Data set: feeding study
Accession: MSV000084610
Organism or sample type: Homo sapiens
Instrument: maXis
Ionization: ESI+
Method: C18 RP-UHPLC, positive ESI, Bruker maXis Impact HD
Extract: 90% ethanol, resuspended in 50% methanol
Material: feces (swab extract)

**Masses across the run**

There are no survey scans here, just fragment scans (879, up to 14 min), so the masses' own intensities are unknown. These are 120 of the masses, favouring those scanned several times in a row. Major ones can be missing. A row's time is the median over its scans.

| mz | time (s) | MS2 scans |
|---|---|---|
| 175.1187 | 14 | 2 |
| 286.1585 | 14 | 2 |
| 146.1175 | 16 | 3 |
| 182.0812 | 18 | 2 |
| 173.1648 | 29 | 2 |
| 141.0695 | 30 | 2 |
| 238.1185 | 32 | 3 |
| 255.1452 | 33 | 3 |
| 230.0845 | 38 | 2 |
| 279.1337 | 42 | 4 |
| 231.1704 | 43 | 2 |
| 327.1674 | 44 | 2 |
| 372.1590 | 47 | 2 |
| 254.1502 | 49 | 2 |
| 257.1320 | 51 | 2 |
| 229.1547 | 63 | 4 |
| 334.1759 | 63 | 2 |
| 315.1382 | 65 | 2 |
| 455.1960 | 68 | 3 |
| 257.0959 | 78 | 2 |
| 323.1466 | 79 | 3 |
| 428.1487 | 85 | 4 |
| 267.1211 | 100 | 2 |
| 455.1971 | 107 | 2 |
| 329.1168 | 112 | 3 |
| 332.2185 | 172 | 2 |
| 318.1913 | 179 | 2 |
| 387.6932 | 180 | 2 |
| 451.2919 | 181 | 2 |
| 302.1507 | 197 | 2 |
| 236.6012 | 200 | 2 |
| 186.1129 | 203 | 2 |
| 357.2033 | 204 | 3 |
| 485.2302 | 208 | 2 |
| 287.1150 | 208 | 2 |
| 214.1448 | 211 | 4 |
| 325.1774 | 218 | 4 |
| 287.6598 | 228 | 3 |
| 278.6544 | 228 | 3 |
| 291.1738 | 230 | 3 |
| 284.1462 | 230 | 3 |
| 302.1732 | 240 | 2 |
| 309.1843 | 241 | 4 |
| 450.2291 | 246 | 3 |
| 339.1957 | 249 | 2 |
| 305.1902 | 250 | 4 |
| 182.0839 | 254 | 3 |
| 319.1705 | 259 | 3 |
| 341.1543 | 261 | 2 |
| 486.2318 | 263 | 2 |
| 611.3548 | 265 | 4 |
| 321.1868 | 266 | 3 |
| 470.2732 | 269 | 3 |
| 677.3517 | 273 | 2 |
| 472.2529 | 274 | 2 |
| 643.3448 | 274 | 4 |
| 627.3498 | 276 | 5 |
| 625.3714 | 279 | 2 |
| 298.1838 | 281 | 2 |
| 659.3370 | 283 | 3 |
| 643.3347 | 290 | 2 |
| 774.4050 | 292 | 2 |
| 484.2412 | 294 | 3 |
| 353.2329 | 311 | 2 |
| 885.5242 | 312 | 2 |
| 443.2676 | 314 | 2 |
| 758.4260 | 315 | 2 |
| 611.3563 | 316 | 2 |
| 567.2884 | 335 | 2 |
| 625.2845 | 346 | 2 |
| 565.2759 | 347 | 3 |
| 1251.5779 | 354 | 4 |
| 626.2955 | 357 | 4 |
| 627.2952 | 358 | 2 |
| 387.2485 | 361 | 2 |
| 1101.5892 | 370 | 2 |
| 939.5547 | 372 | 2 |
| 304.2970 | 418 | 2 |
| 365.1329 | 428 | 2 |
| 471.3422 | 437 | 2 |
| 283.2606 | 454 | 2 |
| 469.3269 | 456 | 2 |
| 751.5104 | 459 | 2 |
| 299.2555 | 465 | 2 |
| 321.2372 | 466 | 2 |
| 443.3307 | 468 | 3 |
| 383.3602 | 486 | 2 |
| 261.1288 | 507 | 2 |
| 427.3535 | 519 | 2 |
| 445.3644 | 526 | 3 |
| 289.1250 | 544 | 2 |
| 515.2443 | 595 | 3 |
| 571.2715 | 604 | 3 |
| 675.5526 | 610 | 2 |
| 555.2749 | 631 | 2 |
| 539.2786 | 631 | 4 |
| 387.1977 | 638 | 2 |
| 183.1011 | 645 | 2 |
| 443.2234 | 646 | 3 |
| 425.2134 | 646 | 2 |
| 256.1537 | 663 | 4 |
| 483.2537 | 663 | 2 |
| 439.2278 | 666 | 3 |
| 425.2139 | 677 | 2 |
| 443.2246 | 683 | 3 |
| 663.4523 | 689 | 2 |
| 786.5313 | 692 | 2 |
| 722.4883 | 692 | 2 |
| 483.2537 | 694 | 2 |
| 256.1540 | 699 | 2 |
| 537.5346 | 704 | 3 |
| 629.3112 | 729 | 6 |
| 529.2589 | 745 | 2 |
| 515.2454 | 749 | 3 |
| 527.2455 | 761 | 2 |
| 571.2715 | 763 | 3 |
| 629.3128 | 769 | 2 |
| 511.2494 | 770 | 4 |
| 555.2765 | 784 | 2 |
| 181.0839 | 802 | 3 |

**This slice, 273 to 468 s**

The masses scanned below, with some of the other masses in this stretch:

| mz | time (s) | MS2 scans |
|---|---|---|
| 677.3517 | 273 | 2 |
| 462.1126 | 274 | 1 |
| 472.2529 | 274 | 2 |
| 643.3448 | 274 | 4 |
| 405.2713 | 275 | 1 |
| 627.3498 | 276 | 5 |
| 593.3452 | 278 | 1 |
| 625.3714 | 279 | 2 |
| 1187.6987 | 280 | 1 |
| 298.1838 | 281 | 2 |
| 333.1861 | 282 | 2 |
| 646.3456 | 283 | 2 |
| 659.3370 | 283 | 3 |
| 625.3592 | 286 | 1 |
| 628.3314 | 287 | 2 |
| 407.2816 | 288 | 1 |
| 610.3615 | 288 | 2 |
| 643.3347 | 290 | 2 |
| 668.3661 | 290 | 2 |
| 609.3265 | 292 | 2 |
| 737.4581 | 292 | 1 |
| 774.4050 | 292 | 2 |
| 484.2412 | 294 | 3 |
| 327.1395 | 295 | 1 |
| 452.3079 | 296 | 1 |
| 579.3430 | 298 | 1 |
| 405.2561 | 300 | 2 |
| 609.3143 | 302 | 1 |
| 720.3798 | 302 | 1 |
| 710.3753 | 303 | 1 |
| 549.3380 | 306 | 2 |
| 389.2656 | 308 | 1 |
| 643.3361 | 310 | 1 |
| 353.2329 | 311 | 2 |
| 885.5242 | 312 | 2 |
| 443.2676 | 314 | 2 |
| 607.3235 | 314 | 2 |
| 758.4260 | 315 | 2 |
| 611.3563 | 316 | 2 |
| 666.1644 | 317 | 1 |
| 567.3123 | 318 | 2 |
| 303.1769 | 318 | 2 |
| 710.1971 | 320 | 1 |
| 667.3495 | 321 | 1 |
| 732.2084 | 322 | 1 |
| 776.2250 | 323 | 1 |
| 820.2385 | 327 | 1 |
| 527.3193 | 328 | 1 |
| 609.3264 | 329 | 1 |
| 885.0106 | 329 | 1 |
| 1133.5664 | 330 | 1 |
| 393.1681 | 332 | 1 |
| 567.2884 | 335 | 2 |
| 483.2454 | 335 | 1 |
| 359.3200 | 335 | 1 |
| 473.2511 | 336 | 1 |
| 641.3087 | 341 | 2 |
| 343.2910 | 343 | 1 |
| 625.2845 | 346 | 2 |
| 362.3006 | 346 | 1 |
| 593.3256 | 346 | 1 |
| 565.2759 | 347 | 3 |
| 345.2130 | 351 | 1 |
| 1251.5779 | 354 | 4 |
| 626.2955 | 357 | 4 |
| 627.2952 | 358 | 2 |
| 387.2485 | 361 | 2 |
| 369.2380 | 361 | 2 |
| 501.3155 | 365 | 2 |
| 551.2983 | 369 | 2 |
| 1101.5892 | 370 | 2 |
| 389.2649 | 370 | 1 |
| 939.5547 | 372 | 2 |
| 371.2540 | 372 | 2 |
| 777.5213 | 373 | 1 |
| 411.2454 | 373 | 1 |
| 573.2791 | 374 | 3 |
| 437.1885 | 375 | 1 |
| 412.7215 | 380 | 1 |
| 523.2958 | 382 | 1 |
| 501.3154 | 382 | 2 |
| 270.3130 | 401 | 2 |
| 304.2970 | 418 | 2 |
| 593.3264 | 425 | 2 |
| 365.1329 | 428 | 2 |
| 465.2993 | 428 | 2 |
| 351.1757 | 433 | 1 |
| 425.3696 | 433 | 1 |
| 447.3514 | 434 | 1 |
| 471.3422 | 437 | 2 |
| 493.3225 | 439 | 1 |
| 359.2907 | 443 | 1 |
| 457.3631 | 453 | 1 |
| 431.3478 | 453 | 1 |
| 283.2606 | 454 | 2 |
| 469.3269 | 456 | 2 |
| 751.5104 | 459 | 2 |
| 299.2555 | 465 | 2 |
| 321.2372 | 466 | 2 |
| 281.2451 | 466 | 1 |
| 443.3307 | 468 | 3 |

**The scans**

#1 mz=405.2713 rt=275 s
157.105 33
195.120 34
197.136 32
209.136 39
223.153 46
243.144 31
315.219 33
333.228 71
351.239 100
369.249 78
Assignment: Ion formula probably C21H38N2NaO4+. The call may need more than this one scan.
Annotated peaks: 243.144 C13H20N2NaO+

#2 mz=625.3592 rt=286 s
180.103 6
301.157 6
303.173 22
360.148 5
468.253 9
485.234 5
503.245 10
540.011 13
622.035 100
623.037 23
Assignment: Ion formula probably C34H49N4O7+. A better scan would help confirm this. Some main peaks are unassigned, so the spectrum may be mixed.

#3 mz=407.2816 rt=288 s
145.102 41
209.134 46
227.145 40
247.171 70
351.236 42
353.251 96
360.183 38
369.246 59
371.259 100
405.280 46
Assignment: Ion formula probably C24H39O5+.
Annotated peaks: 145.102 C11H13+; 209.134 C16H17+; 247.171 C16H23O2+; 353.251 C24H33O2+ (3 H2O lost); 371.259 C24H35O3+ (2 H2O lost)

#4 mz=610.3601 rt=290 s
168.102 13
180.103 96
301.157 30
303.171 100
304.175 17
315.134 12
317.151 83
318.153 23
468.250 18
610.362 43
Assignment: C33H48N5O6+; most likely C33H44N4O6 as [M+NH4]+. No structure assigned. Class: Tetrapyrroles and derivatives.
Annotated peaks: 168.102 C9H14NO2+; 180.103 C10H14NO2+; 610.362 C33H48N5O6+ (precursor)
Candidates for C33H44N4O6 [M+NH4]+, with the chance of each: Urobilinogen, CCC1=C(C)C(Cc2[nH]c(Cc3[nH]c(CC4NC(=O)C(C)=C4CC)c(C)c3CCC(=O)O)c(CCC(=O)O)c2C)NC1=O (0.40); CCC1=C(C)C(Cc2[nH]c(Cc3[nH]c(CC4NC(=O)C(CC)=C4C)c(C)c3CCC(=O)O)c(CCC(=O)O)c2C)NC1=O (0.03); other (0.57)

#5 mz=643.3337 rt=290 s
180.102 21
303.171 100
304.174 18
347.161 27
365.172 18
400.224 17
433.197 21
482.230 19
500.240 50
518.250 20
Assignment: C33H47N4O9+; most likely C33H46N4O9 as [M+H]+. No structure assigned.
Annotated peaks: 180.102 C10H14NO2+

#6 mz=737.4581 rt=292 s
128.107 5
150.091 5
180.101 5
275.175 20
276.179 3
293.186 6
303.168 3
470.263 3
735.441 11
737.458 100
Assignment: Ion formula probably C38H62N6NaO7+.
Annotated peaks: 128.107 C7H14NO+; 150.091 C9H12NO+; 737.458 C38H62N6NaO7+ (precursor)
Candidates for C38H62N6O7 [M+Na]+, with the chance of each: C=CCNC(=O)C(=O)C1CCCCCCCOCC(NC(=O)NC(CN2CCC(C)(C)CC2=O)C(C)(C)C)C(=O)N2CC3C(C2C(=O)N1)C3(C)C (0.39); other (0.61)

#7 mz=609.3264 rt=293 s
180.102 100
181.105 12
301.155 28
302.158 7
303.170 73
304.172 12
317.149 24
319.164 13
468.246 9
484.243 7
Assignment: C33H45N4O7+; most likely C33H44N4O7 as [M+H]+. No structure assigned. Class: Tetrapyrroles and derivatives.
Annotated peaks: 180.102 C10H14NO2+; 319.164 C17H23N2O4+; 468.246 C26H34N3O5+

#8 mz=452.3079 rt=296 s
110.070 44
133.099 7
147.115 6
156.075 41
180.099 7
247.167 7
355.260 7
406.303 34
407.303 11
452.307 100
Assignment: Ion formula probably C24H42N3O5+. A better scan would help confirm this.
Annotated peaks: 110.070 C5H8N3+; 147.115 C11H15+; 156.075 C6H10N3O2+; 355.260 C19H35N2O4+ (C5H7NO lost); 406.303 C23H40N3O3+ (CH2O2 lost); 452.307 C24H42N3O5+ (precursor)
Candidates for C24H41N3O5 [M+H]+, with the chance of each: O=C(O)CCCCCCCCCCCCCCCCC(=O)NC(Cc1cnc[nH]1)C(=O)O (in silico) (0.11); other (0.89)

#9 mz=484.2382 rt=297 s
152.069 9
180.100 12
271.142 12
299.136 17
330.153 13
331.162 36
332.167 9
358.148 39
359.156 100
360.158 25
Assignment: Ion formula probably C26H34N3O6+. A better scan would help confirm this.
Annotated peaks: 152.069 C8H10NO2+; 180.100 C10H14NO2+; 271.142 C16H19N2O2+; 331.162 C18H23N2O4+; 359.156 C19H23N2O5+

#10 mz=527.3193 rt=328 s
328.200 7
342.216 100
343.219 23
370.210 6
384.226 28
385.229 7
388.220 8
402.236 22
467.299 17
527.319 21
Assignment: C29H43N4O5+; most likely C29H42N4O5 as [M+H]+. No structure assigned.
Annotated peaks: 328.200 C19H26N3O2+; 342.216 C20H28N3O2+; 370.210 C21H28N3O3+; 384.226 C22H30N3O3+; 388.220 C21H30N3O4+; 402.236 C22H32N3O4+; 467.299 C27H39N4O3+ (C2H4O2 lost); 527.319 C29H43N4O5+ (precursor)

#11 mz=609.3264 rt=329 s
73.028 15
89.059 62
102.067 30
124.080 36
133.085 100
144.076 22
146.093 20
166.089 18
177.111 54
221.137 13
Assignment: Ion formula probably C33H45N4O7+. A better scan would help confirm this.
Annotated peaks: 73.028 C3H5O2+; 102.067 C3H8N3O+; 144.076 C5H10N3O2+; 146.093 C5H12N3O2+

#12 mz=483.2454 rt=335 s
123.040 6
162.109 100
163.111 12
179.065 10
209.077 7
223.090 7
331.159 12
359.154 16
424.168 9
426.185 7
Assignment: Ion formula probably C23H41NaO7P+. The call may need more than this one scan. Some main peaks are unassigned, so the spectrum may be mixed.

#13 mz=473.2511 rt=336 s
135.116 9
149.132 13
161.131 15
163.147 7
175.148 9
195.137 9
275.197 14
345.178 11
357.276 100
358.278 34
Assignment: Ion formula probably C24H41O7S+. A better scan would help confirm this. Some main peaks are unassigned, so the spectrum may be mixed.

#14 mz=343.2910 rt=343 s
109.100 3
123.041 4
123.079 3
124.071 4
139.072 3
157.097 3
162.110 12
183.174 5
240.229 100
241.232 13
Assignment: Ion formula probably C19H39N2O3+.
Annotated peaks: 162.110 C7H16NO3+; 183.174 C12H23O+; 240.229 C15H30NO+

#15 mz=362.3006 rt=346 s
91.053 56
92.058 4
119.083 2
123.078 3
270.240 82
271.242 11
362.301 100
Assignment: Tentatively C[N+](C)(CCCCCCCCCCCCCC(=O)O)Cc1ccccc1 or a related isomer (C23H40NO2, [M]+).
Annotated peaks: 91.053 C7H7+; 270.240 C16H32NO2+ (C7H8 lost); 362.301 C23H40NO2+ (precursor)

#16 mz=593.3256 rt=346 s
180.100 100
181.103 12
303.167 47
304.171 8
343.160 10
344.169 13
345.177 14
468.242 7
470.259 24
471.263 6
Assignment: C33H45N4O6+; most likely C33H44N4O6 as [M+H]+. No structure assigned. A better scan would help confirm this.
Annotated peaks: 343.160 C14H23N4O6+; 468.242 C27H34NO6+; 470.259 C26H36N3O5+
Candidates for C33H44N4O6 [M+H]+, with the chance of each: Urobilinogen, CCC1=C(C)C(Cc2[nH]c(Cc3[nH]c(CC4NC(=O)C(C)=C4CC)c(C)c3CCC(=O)O)c(CCC(=O)O)c2C)NC1=O (0.34); CCC1=C(C)C(Cc2[nH]c(Cc3[nH]c(CC4NC(=O)C(CC)=C4C)c(C)c3CCC(=O)O)c(CCC(=O)O)c2C)NC1=O (0.10); other (0.56)

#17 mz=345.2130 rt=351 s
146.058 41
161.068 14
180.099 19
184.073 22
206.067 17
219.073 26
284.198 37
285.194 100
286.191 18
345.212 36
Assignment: C20H29N2O3+; most likely C20H28N2O3 as [M+H]+. No structure assigned. A better scan would help confirm this.
Annotated peaks: 146.058 C9H8NO+; 219.073 C11H11N2O3+; 284.198 C19H26NO+ (CH3NO2 lost); 285.194 C18H25N2O+ (C2H4O2 lost)

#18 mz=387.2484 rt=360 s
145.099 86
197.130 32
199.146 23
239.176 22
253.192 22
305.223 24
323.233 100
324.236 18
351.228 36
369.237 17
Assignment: Ion formula probably C24H35O4+. Class: Steroids and steroid derivatives. A better scan would help confirm this.
Annotated peaks: 145.099 C11H13+; 197.130 C15H17+; 199.146 C15H19+; 239.176 C18H23+; 253.192 C19H25+; 305.223 C23H29+; 323.233 C23H31O+ (CH2O2 + H2O lost); 351.228 C24H31O2+ (2 H2O lost); 369.237 C24H33O3+ (H2O lost)
Candidates, with the chance of each: 3a-7,12-diketo-cholanic-acid, CC(CCC(=O)O)C1CCC2C3C(=O)CC4CC(O)CCC4(C)C3CC(=O)C12C as [M+H-H2O]+ (0.09); 3,12-Dioxo-5beta-chol-7-en-24-oic Acid, CC(CCC(=O)O)C1CCC2C3=CCC4CC(=O)CCC4(C)C3CC(=O)C21C as [M+H]+ (0.07); other (0.84)

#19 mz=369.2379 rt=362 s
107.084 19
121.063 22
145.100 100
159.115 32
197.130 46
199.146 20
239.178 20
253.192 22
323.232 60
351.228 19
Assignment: Ion formula probably C24H33O3+. A better scan would help confirm this.
Annotated peaks: 107.084 C8H11+; 121.063 C8H9O+; 145.100 C11H13+; 159.115 C12H15+; 197.130 C15H17+; 199.146 C15H19+; 239.178 C18H23+; 253.192 C19H25+; 351.228 C24H31O2+ (H2O lost)

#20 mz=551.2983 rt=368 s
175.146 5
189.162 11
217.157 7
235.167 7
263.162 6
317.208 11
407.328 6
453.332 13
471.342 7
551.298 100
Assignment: C30H47O7S+; most likely C30H46O7S as [M+H]+. No structure assigned. A better scan would help confirm this.
Annotated peaks: 175.146 C13H19+; 189.162 C14H21+; 217.157 C15H21O+; 235.167 C15H23O2+; 263.162 C16H23O3+; 317.208 C20H29O3+; 407.328 C29H43O+; 453.332 C30H45O3+ (H2O4S lost); 471.342 C30H47O4+ (SO3 lost); 551.298 C30H47O7S+ (precursor)
Candidates for C30H46O7S [M+H]+, with the chance of each: CC1(C(=O)O)CCC2(C)CCC3(C)C(=CC(=O)C4C5(C)CCC(OS(=O)(=O)O)C(C)(C)C5CCC43C)C2C1 (in silico) (0.16); other (0.84)

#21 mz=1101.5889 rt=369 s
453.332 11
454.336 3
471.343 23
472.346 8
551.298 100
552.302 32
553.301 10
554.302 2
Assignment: Elutes with scan 20, and together they fit one molecule, C30H46O7S, as [M+H]+ there and [2M+H]+ here. That would make the ion C60H93O14S2+.

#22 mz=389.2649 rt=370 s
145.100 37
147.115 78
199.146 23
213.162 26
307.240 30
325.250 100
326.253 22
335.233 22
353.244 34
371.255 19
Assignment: [M+H]+ of C24H36O4; best candidate, uncertain: 3,12-Diketocholanic acid, CC(CCC(=O)O)C1CCC2C3CCC4CC(=O)CCC4(C)C3CC(=O)C12C. Class: Steroids and steroid derivatives.
Annotated peaks: 145.100 C11H13+; 147.115 C11H15+; 199.146 C15H19+; 213.162 C16H21+; 307.240 C23H31+; 325.250 C23H33O+ (CH2O2 + H2O lost); 335.233 C24H31O+ (3 H2O lost); 353.244 C24H33O2+ (2 H2O lost); 371.255 C24H35O3+ (H2O lost)
Candidates for C24H36O4 [M+H]+, with the chance of each: 3,12-Diketocholanic acid, CC(CCC(=O)O)C1CCC2C3CCC4CC(=O)CCC4(C)C3CC(=O)C12C (0.69); 7,12-Dioxo-5beta-cholan-24-oic acid, CC(CCC(=O)O)C1CCC2C3C(=O)CC4CCCCC4(C)C3CC(=O)C12C (0.03); other (0.28)

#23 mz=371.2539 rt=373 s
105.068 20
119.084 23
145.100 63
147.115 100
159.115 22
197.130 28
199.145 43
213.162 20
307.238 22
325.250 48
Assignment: Appears at about the same time as scan 22, and the two masses fit one molecule, C24H36O4, as [M+H]+ there and [M+H-H2O]+ here. The ion is then C24H35O3+.
Annotated peaks: 105.068 C8H9+; 119.084 C9H11+; 145.100 C11H13+; 147.115 C11H15+; 159.115 C12H15+; 197.130 C15H17+; 213.162 C16H21+; 307.238 C23H31+ (CH2O2 + H2O lost); 325.250 C23H33O+ (CH2O2 lost)

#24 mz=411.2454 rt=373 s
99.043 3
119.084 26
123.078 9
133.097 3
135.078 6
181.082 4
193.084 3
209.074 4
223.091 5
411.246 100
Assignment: Comes out with scan 22, and together they fit one molecule, C24H36O4, as [M+H]+ there and [M+Na]+ here. That would make the ion C24H36NaO4+.
Annotated peaks: 135.078 C7H12NaO+; 181.082 C8H14NaO3+; 411.246 C24H36NaO4+ (precursor)
Candidates for C24H36O4 [M+Na]+, with the chance of each: 3,12-Diketocholanic acid, CC(CCC(=O)O)C1CCC2C3CCC4CC(=O)CCC4(C)C3CC(=O)C12C (0.32); 7alpha-hydroxy-3-oxochol-4-en-24-oate, CC(CCC(=O)O)C1CCC2C3C(O)CC4=CC(=O)CCC4(C)C3CCC12C (0.16); 3,6-Diketocholanic acid, CC(CCC(=O)O)C1CCC2C3CC(=O)C4CC(=O)CCC4(C)C3CCC12C (0.06); other (0.46)

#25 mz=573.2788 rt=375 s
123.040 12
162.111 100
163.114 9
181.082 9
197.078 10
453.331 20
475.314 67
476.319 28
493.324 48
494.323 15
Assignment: C30H46NaO7S+; most likely C30H46O7S as [M+Na]+. No structure assigned. A better scan would help confirm this.
Annotated peaks: 123.040 C5H8NaO2+; 181.082 C8H14NaO3+; 197.078 C8H14NaO4+; 453.331 C28H46NaO3+; 475.314 C30H44NaO3+ (H2O4S lost); 493.324 C30H46NaO4+ (SO3 lost)

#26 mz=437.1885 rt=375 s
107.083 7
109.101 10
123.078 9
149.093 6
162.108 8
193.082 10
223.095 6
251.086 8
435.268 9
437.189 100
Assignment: [M+Na]+ of C24H30O6; best candidate, uncertain: Eplerenone, COC(=O)C1CC2=CC(=O)CCC2(C)C23OC2CC2(C)C(CCC24CCC(=O)O4)C13. A better scan would help confirm this.
Annotated peaks: 109.101 C8H13+; 149.093 C8H14NaO+; 193.082 C9H14NaO3+; 251.086 C11H16NaO5+; 437.189 C24H30NaO6+ (precursor)
Candidates for C24H30O6 [M+Na]+, with the chance of each: Eplerenone, COC(=O)C1CC2=CC(=O)CCC2(C)C23OC2CC2(C)C(CCC24CCC(=O)O4)C13 (0.52); other (0.48)

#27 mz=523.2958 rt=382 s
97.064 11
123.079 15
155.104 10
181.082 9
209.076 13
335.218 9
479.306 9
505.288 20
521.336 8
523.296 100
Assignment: C30H44NaO6+; most likely C30H44O6 as [M+Na]+. No structure assigned. Class: Prenol lipids. Another ion of the same compound would help confirm this.
Annotated peaks: 155.104 C7H16NaO2+; 181.082 C8H14NaO3+; 209.076 C9H14NaO4+; 505.288 C30H42NaO5+ (H2O lost); 523.296 C30H44NaO6+ (precursor)

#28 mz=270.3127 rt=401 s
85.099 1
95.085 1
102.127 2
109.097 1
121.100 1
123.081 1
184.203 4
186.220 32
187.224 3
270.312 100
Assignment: Ion formula probably C18H40N+. A better scan would help confirm this.
Annotated peaks: 102.127 C6H16N+; 186.220 C12H28N+ (C6H12 lost); 270.312 C18H40N+ (precursor)

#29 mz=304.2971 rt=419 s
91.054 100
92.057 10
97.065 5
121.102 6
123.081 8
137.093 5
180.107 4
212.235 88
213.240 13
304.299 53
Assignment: [M]+ of C21H38N; probably Benzododecinium, CCCCCCCCCCCC[N+](C)(C)Cc1ccccc1 or a near isomer. Class: Benzene and substituted derivatives. A better scan would help confirm this.
Annotated peaks: 91.054 C7H7+; 121.102 C9H13+; 212.235 C14H30N+ (C7H8 lost); 304.299 C21H38N+ (precursor)

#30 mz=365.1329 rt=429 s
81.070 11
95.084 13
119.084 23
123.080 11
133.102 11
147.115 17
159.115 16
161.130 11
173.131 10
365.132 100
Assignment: Ion formula probably C20H22NaO5+. A better scan would help confirm this.
Annotated peaks: 81.070 C6H9+; 133.102 C10H13+; 365.132 C20H22NaO5+ (precursor)

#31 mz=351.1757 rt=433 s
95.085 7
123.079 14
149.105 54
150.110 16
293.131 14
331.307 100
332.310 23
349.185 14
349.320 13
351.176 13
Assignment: Ion formula probably C17H28NaO6+. The call may need more than this one scan. Some main peaks are unassigned, so the spectrum may be mixed.

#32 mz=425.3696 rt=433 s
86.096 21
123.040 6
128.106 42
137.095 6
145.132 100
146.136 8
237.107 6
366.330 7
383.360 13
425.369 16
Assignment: C25H49N2O3+; most likely C25H48N2O3 as [M+H]+. No structure assigned.
Annotated peaks: 86.096 C5H12N+; 128.106 C7H14NO+; 137.095 C9H13O+; 145.132 C7H17N2O+; 383.360 C23H47N2O2+ (C2H2O lost); 425.369 C25H49N2O3+ (precursor)

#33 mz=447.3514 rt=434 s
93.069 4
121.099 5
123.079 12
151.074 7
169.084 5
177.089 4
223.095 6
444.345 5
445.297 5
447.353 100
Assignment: Appears at about the same time as scan 32, and the two masses fit one molecule, C25H48N2O3, as [M+H]+ there and [M+Na]+ here. The ion is then C25H48N2NaO3+.
Annotated peaks: 93.069 C7H9+; 447.353 C25H48N2NaO3+ (precursor)

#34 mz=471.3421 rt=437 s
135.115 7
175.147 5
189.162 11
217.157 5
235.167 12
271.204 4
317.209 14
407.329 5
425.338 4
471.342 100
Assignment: [M+H]+ of C30H46O4, probably enoxolone, CC1(C(=O)O)CCC2(C)CCC3(C)C(=CC(=O)C4C5(C)CCC(O)C(C)(C)C5CCC43C)C2C1. A better scan would help confirm this.
Annotated peaks: 135.115 C10H15+; 175.147 C13H19+; 189.162 C14H21+; 217.157 C15H21O+; 235.167 C15H23O2+; 271.204 C19H27O+; 317.209 C20H29O3+; 407.329 C29H43O+ (CH2O2 + H2O lost); 425.338 C29H45O2+ (CH2O2 lost); 471.342 C30H47O4+ (precursor)
Candidates for C30H46O4 [M+H]+, with the chance of each: enoxolone, CC1(C(=O)O)CCC2(C)CCC3(C)C(=CC(=O)C4C5(C)CCC(O)C(C)(C)C5CCC43C)C2C1 (0.80); other (0.20)

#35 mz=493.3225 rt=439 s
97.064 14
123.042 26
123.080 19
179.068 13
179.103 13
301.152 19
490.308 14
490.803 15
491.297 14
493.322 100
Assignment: Appears at about the same time as scan 34, and the two masses fit one molecule, C30H46O4, as [M+H]+ there and [M+Na]+ here. [M+Na]+ of C30H46O4, probably enoxolone, CC1(C(=O)O)CCC2(C)CCC3(C)C(=CC(=O)C4C5(C)CCC(O)C(C)(C)C5CCC43C)C2C1. Another ion of the same compound would help confirm this.
Annotated peaks: 97.064 C6H9O+; 123.042 C5H8NaO2+; 179.068 C8H12NaO3+; 179.103 C9H16NaO2+; 493.322 C30H46NaO4+ (precursor)

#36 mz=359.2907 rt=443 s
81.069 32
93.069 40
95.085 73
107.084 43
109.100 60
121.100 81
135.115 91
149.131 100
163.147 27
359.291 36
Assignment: [M+H-H2O]+ of C24H40O3; probably Lithocholic acid, CC(CCC(=O)O)C1CCC2C3CCC4CC(O)CCC4(C)C3CCC12C or a near isomer. Class: Steroids and steroid derivatives.
Annotated peaks: 81.069 C6H9+; 93.069 C7H9+; 95.085 C7H11+; 107.084 C8H11+; 109.100 C8H13+; 121.100 C9H13+; 135.115 C10H15+; 149.131 C11H17+; 163.147 C12H19+; 359.291 C24H39O2+ (precursor)
Candidates for C24H40O3 [M+H-H2O]+, with the chance of each: Lithocholic acid, CC(CCC(=O)O)C1CCC2C3CCC4CC(O)CCC4(C)C3CCC12C (0.47); CC(CCC(=O)O)C1CCC2C3CCC4CCCC(O)C4(C)C3CCC12C (0.04); 7alpha-Hydroxy-5beta-cholan-24-oic Acid, CC(CCC(=O)O)C1CCC2C3C(O)CC4CCCCC4(C)C3CCC12C (0.03); other (0.46)

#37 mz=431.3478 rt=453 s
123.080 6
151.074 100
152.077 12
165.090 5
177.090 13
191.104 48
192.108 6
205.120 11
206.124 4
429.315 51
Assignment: Ion formula probably C28H47O3+. A better scan would help confirm this.
Annotated peaks: 151.074 C9H11O2+; 165.090 C10H13O2+; 177.090 C11H13O2+; 191.104 C12H15O2+; 205.120 C13H17O2+
Candidates for C28H46O3 [M+H]+, with the chance of each: Cc1c(O)cc2c(c1C)OC(C)(CCCC(C)CCCC(C)CCCC(C)C=O)CC2 (in silico) (0.09); Cc1c(O)cc2c(c1C)OC(C)(CCCC(C)CCCC(C)CCC1OC1(C)C)CC2 (in silico) (0.03); other (0.88)

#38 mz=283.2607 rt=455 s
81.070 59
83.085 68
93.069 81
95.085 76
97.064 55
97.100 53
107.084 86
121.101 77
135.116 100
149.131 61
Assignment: C18H35O2+; most likely C18H34O2 as [M+H]+. No structure assigned.
Annotated peaks: 81.070 C6H9+; 83.085 C6H11+; 93.069 C7H9+; 95.085 C7H11+; 97.064 C6H9O+; 97.100 C7H13+; 107.084 C8H11+; 121.101 C9H13+; 135.116 C10H15+; 149.131 C11H17+

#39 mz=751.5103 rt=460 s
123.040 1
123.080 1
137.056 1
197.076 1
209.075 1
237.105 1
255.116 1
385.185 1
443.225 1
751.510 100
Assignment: Ion formula probably C37H76NaO13+. Another ion of the same compound would help confirm this.

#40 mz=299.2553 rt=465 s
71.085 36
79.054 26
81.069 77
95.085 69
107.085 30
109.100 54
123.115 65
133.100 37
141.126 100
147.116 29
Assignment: [M+H]+ of C18H34O3; best candidate, uncertain: 10-Oxooctadecanoic acid, CCCCCCCCC(=O)CCCCCCCCC(=O)O.
Annotated peaks: 71.085 C5H11+; 79.054 C6H7+; 81.069 C6H9+; 95.085 C7H11+; 107.085 C8H11+; 109.100 C8H13+; 123.115 C9H15+; 133.100 C10H13+; 141.126 C9H17O+; 147.116 C11H15+
Candidates for C18H34O3 [M+H]+, with the chance of each: 10-Oxooctadecanoic acid, CCCCCCCCC(=O)CCCCCCCCC(=O)O (0.65); other (0.35)

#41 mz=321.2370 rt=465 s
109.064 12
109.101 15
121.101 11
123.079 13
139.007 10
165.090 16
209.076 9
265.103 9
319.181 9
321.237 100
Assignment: Elutes with scan 40, and together they fit one molecule, C18H34O3, as [M+H]+ there and [M+Na]+ here. That would make the ion C18H34NaO3+.
Annotated peaks: 109.064 C7H9O+; 109.101 C8H13+; 121.101 C9H13+; 321.237 C18H34NaO3+ (precursor)

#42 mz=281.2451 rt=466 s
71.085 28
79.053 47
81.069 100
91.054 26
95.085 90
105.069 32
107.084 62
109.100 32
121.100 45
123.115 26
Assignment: Comes out with scan 40, and together they fit one molecule, C18H34O3, as [M+H]+ there and [M+H-H2O]+ here. Tentatively the lipid FA 18:1;O (C18H34O3, [M+H-H2O]+).
Annotated peaks: 71.085 C5H11+; 79.053 C6H7+; 81.069 C6H9+; 91.054 C7H7+; 95.085 C7H11+; 105.069 C8H9+; 107.084 C8H11+; 109.100 C8H13+; 121.100 C9H13+; 123.115 C9H15+

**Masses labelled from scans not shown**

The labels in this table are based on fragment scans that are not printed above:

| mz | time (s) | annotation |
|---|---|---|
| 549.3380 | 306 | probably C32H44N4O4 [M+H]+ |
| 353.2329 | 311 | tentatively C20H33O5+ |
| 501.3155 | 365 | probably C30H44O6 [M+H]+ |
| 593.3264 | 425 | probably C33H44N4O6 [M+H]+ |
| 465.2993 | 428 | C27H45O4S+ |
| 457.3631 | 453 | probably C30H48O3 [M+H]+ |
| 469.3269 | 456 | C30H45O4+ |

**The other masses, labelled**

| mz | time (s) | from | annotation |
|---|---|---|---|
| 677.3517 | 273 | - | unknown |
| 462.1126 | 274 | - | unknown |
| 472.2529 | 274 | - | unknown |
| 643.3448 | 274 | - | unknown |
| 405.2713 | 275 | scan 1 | tentatively C21H38N2NaO4+ |
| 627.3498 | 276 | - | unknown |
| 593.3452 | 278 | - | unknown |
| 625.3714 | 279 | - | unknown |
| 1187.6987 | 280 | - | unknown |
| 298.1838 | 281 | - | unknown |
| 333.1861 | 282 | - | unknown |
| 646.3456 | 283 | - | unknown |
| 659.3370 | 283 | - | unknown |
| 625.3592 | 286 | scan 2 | tentatively C34H49N4O7+ (the spectrum may be mixed) |
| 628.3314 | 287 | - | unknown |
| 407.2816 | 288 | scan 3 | tentatively C24H39O5+ |
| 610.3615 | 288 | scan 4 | probably C33H44N4O6 [M+NH4]+ |
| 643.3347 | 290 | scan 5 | probably C33H46N4O9 [M+H]+ |
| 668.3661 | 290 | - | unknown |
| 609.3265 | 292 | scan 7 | probably C33H44N4O7 [M+H]+ |
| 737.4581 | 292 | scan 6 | tentatively C38H62N6NaO7+ |
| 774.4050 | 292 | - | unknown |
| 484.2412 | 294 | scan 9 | tentatively C26H34N3O6+ |
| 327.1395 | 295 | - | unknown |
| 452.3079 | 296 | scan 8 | tentatively C24H42N3O5+ |
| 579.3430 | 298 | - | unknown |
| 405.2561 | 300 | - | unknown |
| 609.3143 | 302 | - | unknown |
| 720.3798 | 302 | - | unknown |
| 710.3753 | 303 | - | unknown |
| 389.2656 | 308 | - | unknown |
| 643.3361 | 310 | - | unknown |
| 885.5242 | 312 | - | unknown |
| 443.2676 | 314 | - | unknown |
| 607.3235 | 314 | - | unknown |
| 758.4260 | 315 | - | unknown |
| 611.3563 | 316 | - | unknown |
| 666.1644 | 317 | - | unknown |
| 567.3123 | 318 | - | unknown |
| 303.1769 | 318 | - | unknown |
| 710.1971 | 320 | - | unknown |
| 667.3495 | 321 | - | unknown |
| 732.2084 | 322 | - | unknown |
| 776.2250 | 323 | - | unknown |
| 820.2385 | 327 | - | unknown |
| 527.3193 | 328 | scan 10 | probably C29H42N4O5 [M+H]+ |
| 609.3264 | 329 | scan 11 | tentatively C33H45N4O7+ |
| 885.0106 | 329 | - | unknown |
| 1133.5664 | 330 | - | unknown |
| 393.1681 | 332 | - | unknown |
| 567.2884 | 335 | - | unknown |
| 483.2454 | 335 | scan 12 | tentatively C23H41NaO7P+ (the spectrum may be mixed) |
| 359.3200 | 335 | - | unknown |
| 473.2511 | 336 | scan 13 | tentatively C24H41O7S+ (the spectrum may be mixed) |
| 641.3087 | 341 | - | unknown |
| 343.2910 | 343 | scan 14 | tentatively C19H39N2O3+ |
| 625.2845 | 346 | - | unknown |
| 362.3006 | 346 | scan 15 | tentatively C[N+](C)(CCCCCCCCCCCCCC(=O)O)Cc1ccccc1 or an isomer, C23H40NO2 [M]+ |
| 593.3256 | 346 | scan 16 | probably C33H44N4O6 [M+H]+ |
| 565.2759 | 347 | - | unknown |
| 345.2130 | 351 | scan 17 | probably C20H28N2O3 [M+H]+ |
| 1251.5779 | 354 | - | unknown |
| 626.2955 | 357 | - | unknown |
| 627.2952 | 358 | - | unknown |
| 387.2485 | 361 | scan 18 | tentatively C24H35O4+ |
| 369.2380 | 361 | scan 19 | tentatively C24H33O3+ |
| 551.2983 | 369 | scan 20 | probably C30H46O7S [M+H]+ |
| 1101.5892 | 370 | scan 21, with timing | probably [2M+H]+ of the molecule that gives 551.2983 (C30H46O7S) |
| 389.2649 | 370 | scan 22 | tentatively 3,12-Diketocholanic acid, C24H36O4 [M+H]+ |
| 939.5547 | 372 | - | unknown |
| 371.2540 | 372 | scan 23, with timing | probably [M+H-H2O]+ of the molecule that gives 389.2649 (tentatively 3,12-Diketocholanic acid) |
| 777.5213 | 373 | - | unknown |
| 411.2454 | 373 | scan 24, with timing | probably [M+Na]+ of the molecule that gives 389.2649 (tentatively 3,12-Diketocholanic acid) |
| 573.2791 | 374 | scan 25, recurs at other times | probably C30H46O7S [M+Na]+ (perhaps background, or a peak's tail) |
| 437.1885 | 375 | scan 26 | tentatively Eplerenone, C24H30O6 [M+Na]+ |
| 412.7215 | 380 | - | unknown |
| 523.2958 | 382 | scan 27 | probably C30H44O6 [M+Na]+ |
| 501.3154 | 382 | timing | probably [M+H]+ of the molecule that gives 523.2958 (C30H44O6) |
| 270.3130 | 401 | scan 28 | tentatively C18H40N+ |
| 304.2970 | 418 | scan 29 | likely Benzododecinium or an isomer, C21H38N [M]+, usually a lab contaminant |
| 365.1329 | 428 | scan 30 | tentatively C20H22NaO5+ |
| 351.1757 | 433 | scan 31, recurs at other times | tentatively C17H28NaO6+ (the spectrum may be mixed) (perhaps background, or a peak's tail) |
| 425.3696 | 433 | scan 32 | probably C25H48N2O3 [M+H]+ |
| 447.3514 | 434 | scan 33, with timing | probably [M+Na]+ of the molecule that gives 425.3696 (C25H48N2O3) |
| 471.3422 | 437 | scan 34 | likely enoxolone, C30H46O4 [M+H]+ |
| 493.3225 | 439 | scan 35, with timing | probably [M+Na]+ of the molecule that gives 471.3422 (likely enoxolone) |
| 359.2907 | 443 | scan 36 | likely Lithocholic acid or an isomer, C24H40O3 [M+H-H2O]+ |
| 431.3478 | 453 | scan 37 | tentatively C28H47O3+ |
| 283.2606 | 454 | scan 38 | probably C18H34O2 [M+H]+ |
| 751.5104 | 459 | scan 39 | tentatively C37H76NaO13+ |
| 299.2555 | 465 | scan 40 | tentatively 10-Oxooctadecanoic acid, C18H34O3 [M+H]+ |
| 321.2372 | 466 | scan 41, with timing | probably [M+Na]+ of the molecule that gives 299.2555 (tentatively 10-Oxooctadecanoic acid) |
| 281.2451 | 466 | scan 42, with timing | probably [M+H-H2O]+ of the molecule that gives 299.2555 (tentatively 10-Oxooctadecanoic acid) |
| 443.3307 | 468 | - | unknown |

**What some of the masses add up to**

- At 369 s, 2 masses probably come from one molecule, C30H46O7S: 551.2983 [M+H]+ and 1101.5892 [2M+H]+.
- At 370 s, 3 masses probably come from one molecule, tentatively 3,12-Diketocholanic acid (C24H36O4): 389.2649 [M+H]+, 411.2454 [M+Na]+ and 371.2540 [M+H-H2O]+.
- At 382 s, 2 masses probably come from one molecule, C30H44O6: 523.2958 [M+Na]+ and 501.3154 [M+H]+.
- At 433 s, 2 masses probably come from one molecule, C25H48N2O3: 425.3696 [M+H]+ and 447.3514 [M+Na]+.
- At 437 s, 2 masses probably come from one molecule, likely enoxolone (C30H46O4): 471.3422 [M+H]+ and 493.3225 [M+Na]+.
- At 465 s, 3 masses probably come from one molecule, tentatively 10-Oxooctadecanoic acid (C18H34O3): 299.2555 [M+H]+, 321.2372 [M+Na]+ and 281.2451 [M+H-H2O]+.